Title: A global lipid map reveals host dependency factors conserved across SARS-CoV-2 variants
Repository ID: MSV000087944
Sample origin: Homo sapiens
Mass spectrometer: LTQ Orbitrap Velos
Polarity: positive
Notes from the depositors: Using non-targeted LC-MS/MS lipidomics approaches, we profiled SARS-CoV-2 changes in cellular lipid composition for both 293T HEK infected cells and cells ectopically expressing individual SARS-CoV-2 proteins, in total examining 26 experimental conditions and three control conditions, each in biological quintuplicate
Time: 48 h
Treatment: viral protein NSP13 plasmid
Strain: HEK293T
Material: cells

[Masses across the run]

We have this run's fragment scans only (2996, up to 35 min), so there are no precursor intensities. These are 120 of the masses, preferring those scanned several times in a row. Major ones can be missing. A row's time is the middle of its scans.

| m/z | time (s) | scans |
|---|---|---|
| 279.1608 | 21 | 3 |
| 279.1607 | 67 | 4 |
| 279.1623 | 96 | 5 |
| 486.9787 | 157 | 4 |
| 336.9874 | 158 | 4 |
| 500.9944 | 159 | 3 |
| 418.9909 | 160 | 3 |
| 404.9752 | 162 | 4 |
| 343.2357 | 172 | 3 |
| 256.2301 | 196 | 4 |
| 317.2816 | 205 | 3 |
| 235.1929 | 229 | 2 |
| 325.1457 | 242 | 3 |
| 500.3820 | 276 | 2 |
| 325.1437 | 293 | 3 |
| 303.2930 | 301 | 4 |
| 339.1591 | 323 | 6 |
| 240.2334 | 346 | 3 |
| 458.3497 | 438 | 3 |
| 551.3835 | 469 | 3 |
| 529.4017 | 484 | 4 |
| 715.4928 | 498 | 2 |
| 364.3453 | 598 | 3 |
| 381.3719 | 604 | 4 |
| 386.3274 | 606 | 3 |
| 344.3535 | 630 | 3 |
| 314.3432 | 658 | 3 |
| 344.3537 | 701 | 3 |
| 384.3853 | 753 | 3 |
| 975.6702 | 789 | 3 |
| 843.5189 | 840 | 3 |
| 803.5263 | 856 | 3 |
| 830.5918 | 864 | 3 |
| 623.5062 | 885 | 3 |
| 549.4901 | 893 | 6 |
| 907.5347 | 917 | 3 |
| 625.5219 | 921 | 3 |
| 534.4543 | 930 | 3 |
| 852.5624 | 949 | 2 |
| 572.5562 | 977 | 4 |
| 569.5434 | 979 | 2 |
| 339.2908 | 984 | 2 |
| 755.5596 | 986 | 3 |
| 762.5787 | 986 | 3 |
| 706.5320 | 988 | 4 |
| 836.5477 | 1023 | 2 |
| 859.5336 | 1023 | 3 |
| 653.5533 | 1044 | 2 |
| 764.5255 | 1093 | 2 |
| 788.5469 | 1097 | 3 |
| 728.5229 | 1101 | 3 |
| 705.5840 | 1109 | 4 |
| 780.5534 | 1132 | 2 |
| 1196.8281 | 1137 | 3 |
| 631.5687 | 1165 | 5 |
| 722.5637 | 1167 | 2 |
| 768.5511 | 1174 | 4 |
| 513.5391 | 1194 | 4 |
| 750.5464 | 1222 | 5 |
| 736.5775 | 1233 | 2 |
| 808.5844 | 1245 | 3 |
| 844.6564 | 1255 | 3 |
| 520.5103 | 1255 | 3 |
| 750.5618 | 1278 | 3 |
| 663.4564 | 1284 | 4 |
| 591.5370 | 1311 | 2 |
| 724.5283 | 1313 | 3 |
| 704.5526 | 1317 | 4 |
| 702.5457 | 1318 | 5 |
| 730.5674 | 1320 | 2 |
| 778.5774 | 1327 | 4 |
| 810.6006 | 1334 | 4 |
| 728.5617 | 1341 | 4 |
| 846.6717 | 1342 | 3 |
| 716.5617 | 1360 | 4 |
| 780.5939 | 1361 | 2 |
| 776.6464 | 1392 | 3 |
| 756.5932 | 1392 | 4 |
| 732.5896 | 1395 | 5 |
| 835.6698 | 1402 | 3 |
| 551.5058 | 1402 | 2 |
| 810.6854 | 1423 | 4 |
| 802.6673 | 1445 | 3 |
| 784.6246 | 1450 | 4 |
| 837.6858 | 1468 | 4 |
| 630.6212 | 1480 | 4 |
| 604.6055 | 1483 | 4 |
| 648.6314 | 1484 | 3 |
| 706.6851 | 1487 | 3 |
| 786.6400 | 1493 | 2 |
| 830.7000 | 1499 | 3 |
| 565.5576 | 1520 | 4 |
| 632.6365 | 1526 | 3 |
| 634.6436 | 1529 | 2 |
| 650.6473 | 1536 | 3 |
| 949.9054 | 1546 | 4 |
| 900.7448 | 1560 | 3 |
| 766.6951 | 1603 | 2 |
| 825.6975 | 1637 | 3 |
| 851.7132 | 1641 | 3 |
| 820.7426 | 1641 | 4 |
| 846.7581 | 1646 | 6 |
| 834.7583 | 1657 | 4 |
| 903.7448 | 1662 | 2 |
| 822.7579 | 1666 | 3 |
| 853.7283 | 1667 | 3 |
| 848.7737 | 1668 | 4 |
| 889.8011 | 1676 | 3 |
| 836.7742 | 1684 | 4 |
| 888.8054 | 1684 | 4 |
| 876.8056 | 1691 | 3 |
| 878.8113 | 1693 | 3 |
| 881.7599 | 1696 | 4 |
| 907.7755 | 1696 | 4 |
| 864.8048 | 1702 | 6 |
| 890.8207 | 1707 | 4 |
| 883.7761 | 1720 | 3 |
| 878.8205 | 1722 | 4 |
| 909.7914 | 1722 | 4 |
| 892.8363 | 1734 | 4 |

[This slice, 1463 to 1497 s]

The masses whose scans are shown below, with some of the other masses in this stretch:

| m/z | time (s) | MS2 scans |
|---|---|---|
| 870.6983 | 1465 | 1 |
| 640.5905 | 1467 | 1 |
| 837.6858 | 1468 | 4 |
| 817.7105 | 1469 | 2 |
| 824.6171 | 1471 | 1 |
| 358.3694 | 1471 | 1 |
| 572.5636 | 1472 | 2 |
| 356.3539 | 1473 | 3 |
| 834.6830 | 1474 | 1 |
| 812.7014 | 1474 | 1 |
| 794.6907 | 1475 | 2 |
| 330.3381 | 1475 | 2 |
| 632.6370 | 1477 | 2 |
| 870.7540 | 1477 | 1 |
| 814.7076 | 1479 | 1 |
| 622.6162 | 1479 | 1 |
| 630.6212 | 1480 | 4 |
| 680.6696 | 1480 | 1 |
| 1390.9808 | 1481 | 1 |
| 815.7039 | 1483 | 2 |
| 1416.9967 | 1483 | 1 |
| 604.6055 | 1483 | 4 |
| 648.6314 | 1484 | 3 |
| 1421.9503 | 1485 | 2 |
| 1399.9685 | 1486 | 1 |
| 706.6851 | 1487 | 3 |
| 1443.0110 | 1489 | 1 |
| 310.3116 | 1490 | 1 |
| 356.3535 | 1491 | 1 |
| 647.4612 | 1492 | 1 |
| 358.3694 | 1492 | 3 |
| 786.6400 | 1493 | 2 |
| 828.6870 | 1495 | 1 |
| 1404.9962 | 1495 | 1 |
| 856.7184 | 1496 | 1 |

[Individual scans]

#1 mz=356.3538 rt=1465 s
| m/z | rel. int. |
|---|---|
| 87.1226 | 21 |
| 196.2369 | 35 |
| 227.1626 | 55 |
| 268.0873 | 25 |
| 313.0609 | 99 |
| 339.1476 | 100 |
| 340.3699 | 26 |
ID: Ion formula C22H46NO2+; adduct and structure open. Much of the strong signal is not assigned to this ion.

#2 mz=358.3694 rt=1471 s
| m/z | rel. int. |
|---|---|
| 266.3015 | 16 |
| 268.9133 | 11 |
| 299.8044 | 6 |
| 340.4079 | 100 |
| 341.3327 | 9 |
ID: Best ion formula, uncertain: C22H48NO2+. Much of the strong signal is not assigned to this ion.

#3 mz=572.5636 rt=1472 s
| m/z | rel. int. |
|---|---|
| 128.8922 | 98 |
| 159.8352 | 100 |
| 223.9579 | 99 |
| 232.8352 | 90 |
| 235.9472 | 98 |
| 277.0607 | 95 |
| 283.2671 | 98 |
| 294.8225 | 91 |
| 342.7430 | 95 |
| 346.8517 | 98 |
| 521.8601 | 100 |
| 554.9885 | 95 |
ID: Likely inorganic or metal-containing ion.

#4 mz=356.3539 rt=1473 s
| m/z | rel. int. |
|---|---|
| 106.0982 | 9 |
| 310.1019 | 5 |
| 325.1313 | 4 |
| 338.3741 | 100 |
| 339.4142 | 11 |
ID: Ion formula C22H46NO2+; adduct and structure open. Much of the strong signal is not assigned to this ion.

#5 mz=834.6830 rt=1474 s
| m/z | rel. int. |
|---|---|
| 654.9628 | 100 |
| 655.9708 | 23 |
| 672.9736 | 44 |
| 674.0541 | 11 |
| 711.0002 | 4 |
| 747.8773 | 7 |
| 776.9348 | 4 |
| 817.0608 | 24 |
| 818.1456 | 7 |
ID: Ion formula C48H93NNaO8+; adduct and structure open. This ion alone may not settle the call.

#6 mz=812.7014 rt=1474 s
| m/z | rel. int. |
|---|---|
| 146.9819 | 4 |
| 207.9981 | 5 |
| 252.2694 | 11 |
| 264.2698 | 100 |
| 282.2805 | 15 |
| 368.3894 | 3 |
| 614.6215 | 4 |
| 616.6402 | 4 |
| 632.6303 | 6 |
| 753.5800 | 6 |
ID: HexCer 18:1;O2/24:0, C48H93NO8, [M+H]+; hexosylceramide by its class-specific fragments. Double-bond positions are not determined.
Peak formulas, by exact mass: 252.2694 = C17H34N+; 264.2698 = C18H34N+; 282.2805 = C18H36NO+

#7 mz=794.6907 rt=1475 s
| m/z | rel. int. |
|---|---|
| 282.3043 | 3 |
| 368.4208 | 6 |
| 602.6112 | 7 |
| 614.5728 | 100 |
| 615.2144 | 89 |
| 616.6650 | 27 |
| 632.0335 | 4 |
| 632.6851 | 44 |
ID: C48H92NO7+; most likely C48H93NO8 as [M+H-H2O]+. No structure assigned. A better scan would help confirm this.
Peak formulas, by exact mass: 614.5728 = C37H76NO5+

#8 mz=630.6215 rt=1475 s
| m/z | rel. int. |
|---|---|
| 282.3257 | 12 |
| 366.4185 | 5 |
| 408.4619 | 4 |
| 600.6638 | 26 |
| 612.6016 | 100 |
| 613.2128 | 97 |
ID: Likely inorganic or metal-containing ion.

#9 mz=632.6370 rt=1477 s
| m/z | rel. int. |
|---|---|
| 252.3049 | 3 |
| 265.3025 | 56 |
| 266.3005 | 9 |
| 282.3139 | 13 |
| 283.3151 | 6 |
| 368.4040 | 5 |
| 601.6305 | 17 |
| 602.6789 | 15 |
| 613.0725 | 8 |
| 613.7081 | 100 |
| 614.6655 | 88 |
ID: Likely inorganic or metal-containing ion.

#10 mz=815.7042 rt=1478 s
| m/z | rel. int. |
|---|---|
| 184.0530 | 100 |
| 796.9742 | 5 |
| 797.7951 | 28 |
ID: A weak lead: SM 42:1;O2, C47H95N2O6P, [M+H]+.

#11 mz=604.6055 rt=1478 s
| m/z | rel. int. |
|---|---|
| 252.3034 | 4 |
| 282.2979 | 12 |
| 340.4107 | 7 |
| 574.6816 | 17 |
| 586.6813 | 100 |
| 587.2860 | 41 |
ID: Likely inorganic or metal-containing ion.

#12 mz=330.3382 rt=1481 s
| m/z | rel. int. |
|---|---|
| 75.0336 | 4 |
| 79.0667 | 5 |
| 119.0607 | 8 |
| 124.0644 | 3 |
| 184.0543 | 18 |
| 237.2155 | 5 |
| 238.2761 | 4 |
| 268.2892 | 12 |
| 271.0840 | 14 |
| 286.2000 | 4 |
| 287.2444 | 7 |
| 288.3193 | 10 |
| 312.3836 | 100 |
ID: Best ion formula, uncertain: C20H44NO2+. Much of the strong signal is not assigned to this ion.

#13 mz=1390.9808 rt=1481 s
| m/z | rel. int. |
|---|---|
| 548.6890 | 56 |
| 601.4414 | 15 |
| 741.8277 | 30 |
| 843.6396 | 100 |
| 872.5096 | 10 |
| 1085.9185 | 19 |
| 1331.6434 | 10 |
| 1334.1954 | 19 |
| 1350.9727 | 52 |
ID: Best ion formula, uncertain: C75H142NO17P2+. A better scan would help confirm this.

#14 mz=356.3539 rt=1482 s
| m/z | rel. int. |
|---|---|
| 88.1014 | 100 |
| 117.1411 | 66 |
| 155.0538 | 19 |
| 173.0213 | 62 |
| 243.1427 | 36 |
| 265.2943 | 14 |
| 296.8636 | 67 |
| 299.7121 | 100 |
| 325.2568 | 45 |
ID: Ion formula C22H46NO2+; adduct and structure open. Much of the strong signal is not assigned to this ion.

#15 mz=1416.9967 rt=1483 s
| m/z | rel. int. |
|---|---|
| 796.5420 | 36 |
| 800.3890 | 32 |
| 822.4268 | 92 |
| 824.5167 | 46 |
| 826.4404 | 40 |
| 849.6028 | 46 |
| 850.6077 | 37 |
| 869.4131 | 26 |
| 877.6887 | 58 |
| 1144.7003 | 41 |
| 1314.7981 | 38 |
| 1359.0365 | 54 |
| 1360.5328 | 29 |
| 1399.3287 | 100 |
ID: Best ion formula, uncertain: C77H144NO17P2+. A better scan would help confirm this. Much of the strong signal is not assigned to this ion.

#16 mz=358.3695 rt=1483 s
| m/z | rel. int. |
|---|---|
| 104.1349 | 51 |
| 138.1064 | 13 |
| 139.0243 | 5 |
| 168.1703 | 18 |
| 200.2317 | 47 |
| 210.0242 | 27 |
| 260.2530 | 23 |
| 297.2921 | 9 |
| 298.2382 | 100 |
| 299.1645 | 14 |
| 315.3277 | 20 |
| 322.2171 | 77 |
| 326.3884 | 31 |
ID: Ion formula C22H48NO2+; adduct and structure open.

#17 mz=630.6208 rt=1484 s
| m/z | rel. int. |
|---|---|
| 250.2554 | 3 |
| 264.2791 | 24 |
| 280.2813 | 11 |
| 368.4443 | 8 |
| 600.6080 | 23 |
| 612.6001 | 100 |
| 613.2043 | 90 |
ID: Best ion formula, uncertain: C42H80NO2+. A better scan would help confirm this. Much of the strong signal is not assigned to this ion.

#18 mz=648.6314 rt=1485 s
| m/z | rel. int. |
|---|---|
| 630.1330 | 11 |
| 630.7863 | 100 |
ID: Ion formula C42H82NO3+; adduct and structure open. A better scan would help confirm this. Much of the strong signal is not assigned to this ion.

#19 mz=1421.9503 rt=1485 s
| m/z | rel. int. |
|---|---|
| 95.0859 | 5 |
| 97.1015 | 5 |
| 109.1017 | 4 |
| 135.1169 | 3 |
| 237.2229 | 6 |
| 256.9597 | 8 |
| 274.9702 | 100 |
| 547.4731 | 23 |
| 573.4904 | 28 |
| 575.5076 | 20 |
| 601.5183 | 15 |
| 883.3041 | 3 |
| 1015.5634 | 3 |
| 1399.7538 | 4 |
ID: A weak lead: CL 68:5, C77H140O17P2, [M+Na]+. This ion alone may not settle the call.
Peak formulas, by exact mass: 95.0859 = C7H11+; 97.1015 = C7H13+; 109.1017 = C8H13+; 237.2229 = C16H29O+; 256.9597 = C3H8NaO8P2+; 274.9702 = C3H10NaO9P2+

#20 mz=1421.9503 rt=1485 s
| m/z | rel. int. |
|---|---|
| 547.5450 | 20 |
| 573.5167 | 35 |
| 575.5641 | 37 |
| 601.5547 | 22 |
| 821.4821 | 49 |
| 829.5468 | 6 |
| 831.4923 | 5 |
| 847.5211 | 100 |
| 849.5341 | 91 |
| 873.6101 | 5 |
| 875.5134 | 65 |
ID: Best ion formula, uncertain: C77H140NaO17P2+. This ion alone may not settle the call. Much of the strong signal is not assigned to this ion.

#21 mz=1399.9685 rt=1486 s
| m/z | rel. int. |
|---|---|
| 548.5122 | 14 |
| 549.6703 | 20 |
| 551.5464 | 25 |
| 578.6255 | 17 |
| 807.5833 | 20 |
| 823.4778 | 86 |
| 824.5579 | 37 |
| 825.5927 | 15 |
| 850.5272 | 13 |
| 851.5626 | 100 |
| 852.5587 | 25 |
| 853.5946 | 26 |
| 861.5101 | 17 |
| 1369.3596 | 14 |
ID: Elutes with scan 19, and together they fit one molecule, C77H140O17P2, as [M+Na]+ there and [M+H]+ here. That would make the ion C77H141O17P2+.

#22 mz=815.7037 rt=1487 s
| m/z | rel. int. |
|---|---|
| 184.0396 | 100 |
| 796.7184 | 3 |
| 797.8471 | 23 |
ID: Ion formula C47H96N2O6P+; adduct and structure open. A better scan would help confirm this.

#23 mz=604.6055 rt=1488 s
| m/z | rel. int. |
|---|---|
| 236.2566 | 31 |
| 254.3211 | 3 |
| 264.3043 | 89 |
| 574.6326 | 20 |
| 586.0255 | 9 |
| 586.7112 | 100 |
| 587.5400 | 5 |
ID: Ion formula C40H78NO2+; adduct and structure open. A better scan would help confirm this. Much of the strong signal is not assigned to this ion.

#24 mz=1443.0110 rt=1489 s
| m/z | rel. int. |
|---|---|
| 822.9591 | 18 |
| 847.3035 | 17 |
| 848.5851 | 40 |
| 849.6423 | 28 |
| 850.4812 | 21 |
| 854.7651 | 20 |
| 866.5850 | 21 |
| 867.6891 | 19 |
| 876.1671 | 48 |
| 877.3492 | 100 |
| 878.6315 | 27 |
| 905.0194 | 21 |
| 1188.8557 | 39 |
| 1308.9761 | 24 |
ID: Best ion formula, uncertain: C79H146NO17P2+. Much of the strong signal is not assigned to this ion.

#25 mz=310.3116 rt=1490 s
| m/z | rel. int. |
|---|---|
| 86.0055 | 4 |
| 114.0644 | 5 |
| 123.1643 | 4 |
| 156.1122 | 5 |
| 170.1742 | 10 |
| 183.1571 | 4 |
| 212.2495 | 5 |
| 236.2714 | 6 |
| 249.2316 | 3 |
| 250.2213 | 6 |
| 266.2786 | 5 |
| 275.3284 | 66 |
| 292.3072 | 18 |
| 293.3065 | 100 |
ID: Best ion formula, uncertain: C20H40NO+. A better scan would help confirm this.

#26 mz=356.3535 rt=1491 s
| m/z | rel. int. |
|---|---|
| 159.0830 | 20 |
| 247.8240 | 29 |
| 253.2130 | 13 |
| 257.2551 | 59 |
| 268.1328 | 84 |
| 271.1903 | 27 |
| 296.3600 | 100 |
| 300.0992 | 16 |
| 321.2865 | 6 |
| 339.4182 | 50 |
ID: Best ion formula, uncertain: C22H46NO2+. Much of the strong signal is not assigned to this ion.

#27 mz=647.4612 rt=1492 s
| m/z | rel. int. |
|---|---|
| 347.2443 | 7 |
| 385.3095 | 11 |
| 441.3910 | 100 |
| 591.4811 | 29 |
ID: Ion formula C42H64O3P+; adduct and structure open. A better scan would help confirm this. Much of the strong signal is not assigned to this ion.

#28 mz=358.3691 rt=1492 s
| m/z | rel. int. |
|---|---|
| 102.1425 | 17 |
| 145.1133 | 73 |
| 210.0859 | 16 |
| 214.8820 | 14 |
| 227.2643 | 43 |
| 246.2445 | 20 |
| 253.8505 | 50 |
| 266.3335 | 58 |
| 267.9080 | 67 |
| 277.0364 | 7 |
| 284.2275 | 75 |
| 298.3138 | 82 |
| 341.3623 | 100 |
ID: Best ion formula, uncertain: C22H48NO2+.

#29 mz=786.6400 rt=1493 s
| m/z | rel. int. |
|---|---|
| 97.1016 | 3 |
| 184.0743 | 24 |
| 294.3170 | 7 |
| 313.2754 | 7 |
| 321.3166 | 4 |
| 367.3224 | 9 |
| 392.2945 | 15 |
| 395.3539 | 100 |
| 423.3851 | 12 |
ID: A weak lead: PE O-40:2, C45H88NO7P, [M+H]+.
Peak formulas, by exact mass: 184.0743 = C5H15NO4P+; 294.3170 = C20H40N+; 313.2754 = C19H37O3+; 321.3166 = C22H41O+; 367.3224 = C23H43O3+; 392.2945 = C20H43NO4P+; 395.3539 = C25H47O3+; 423.3851 = C27H51O3+

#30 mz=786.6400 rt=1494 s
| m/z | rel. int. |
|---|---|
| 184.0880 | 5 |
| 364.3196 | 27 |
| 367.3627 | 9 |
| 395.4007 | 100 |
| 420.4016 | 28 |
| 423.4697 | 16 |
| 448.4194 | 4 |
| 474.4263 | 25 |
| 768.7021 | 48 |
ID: Ion formula C45H89NO7P+; adduct and structure open. A better scan would help confirm this. Much of the strong signal is not assigned to this ion.

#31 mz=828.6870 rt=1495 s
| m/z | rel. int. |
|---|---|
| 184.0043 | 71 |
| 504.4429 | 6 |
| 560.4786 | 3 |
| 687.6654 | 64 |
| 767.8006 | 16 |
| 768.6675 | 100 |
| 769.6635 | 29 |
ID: Best ion formula, uncertain: C48H95NO7P+.

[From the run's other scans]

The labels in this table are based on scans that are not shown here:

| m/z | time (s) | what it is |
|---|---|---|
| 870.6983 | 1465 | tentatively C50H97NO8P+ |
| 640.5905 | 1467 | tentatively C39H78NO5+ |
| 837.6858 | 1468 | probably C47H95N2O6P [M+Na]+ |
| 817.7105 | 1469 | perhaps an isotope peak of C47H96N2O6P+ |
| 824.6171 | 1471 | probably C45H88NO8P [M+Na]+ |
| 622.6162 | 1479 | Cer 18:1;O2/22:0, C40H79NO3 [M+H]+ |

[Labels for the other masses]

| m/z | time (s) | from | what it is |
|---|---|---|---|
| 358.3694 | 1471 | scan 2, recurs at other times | tentatively C22H48NO2+ (the spectrum may be mixed) (perhaps background, or a peak's tail) |
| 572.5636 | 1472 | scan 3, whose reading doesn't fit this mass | unknown |
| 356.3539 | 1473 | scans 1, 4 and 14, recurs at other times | probably C22H46NO2+ (the spectrum may be mixed) (perhaps background, or a peak's tail) |
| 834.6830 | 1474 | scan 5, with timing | probably [M+Na]+ of the molecule that gives 812.7014 (HexCer 18:1;O2/24:0) |
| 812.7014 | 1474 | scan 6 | HexCer 18:1;O2/24:0, C48H93NO8 [M+H]+ |
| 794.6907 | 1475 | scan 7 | probably C48H93NO8 [M+H-H2O]+ |
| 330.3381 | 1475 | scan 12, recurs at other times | tentatively C20H44NO2+ (the spectrum may be mixed) (perhaps background, or a peak's tail) |
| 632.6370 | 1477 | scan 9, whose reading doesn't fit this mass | unknown |
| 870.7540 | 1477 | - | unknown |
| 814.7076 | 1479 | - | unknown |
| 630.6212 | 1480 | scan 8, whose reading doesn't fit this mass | unknown |
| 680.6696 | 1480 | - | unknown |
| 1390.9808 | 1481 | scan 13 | tentatively C75H142NO17P2+ |
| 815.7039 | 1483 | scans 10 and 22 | tentatively SM 42:1;O2, C47H95N2O6P [M+H]+ |
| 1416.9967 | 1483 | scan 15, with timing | probably [M+NH4]+ of the molecule that gives 1421.9503 (tentatively CL 68:5) |
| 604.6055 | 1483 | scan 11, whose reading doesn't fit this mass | unknown |
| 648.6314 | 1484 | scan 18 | probably C42H82NO3+ (the spectrum may be mixed) |
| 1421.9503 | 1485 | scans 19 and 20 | tentatively CL 68:5, C77H140O17P2 [M+Na]+ |
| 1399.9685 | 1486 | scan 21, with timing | probably [M+H]+ of the molecule that gives 1421.9503 (tentatively CL 68:5) |
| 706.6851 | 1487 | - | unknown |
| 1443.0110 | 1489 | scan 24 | tentatively C79H146NO17P2+ (the spectrum may be mixed) |
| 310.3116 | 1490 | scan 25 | tentatively C20H40NO+ |
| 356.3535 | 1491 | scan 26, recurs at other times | tentatively C22H46NO2+ (the spectrum may be mixed) (perhaps background, or a peak's tail) |
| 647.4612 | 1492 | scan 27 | probably C42H64O3P+ (the spectrum may be mixed) |
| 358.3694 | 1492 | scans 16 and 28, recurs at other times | probably C22H48NO2+ (perhaps background, or a peak's tail) |
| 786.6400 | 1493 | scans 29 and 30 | tentatively PE O-40:2, C45H88NO7P [M+H]+ |
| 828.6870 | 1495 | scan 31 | tentatively C48H95NO7P+ |
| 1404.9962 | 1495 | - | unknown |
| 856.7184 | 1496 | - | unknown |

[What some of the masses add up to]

- At 1474 s, 2 masses probably come from one molecule, HexCer 18:1;O2/24:0 (C48H93NO8): 812.7014 [M+H]+ and 834.6830 [M+Na]+.
- At 1485 s, 3 masses probably come from one molecule, tentatively CL 68:5 (C77H140O17P2): 1421.9503 [M+Na]+, 1399.9685 [M+H]+ and 1416.9967 [M+NH4]+.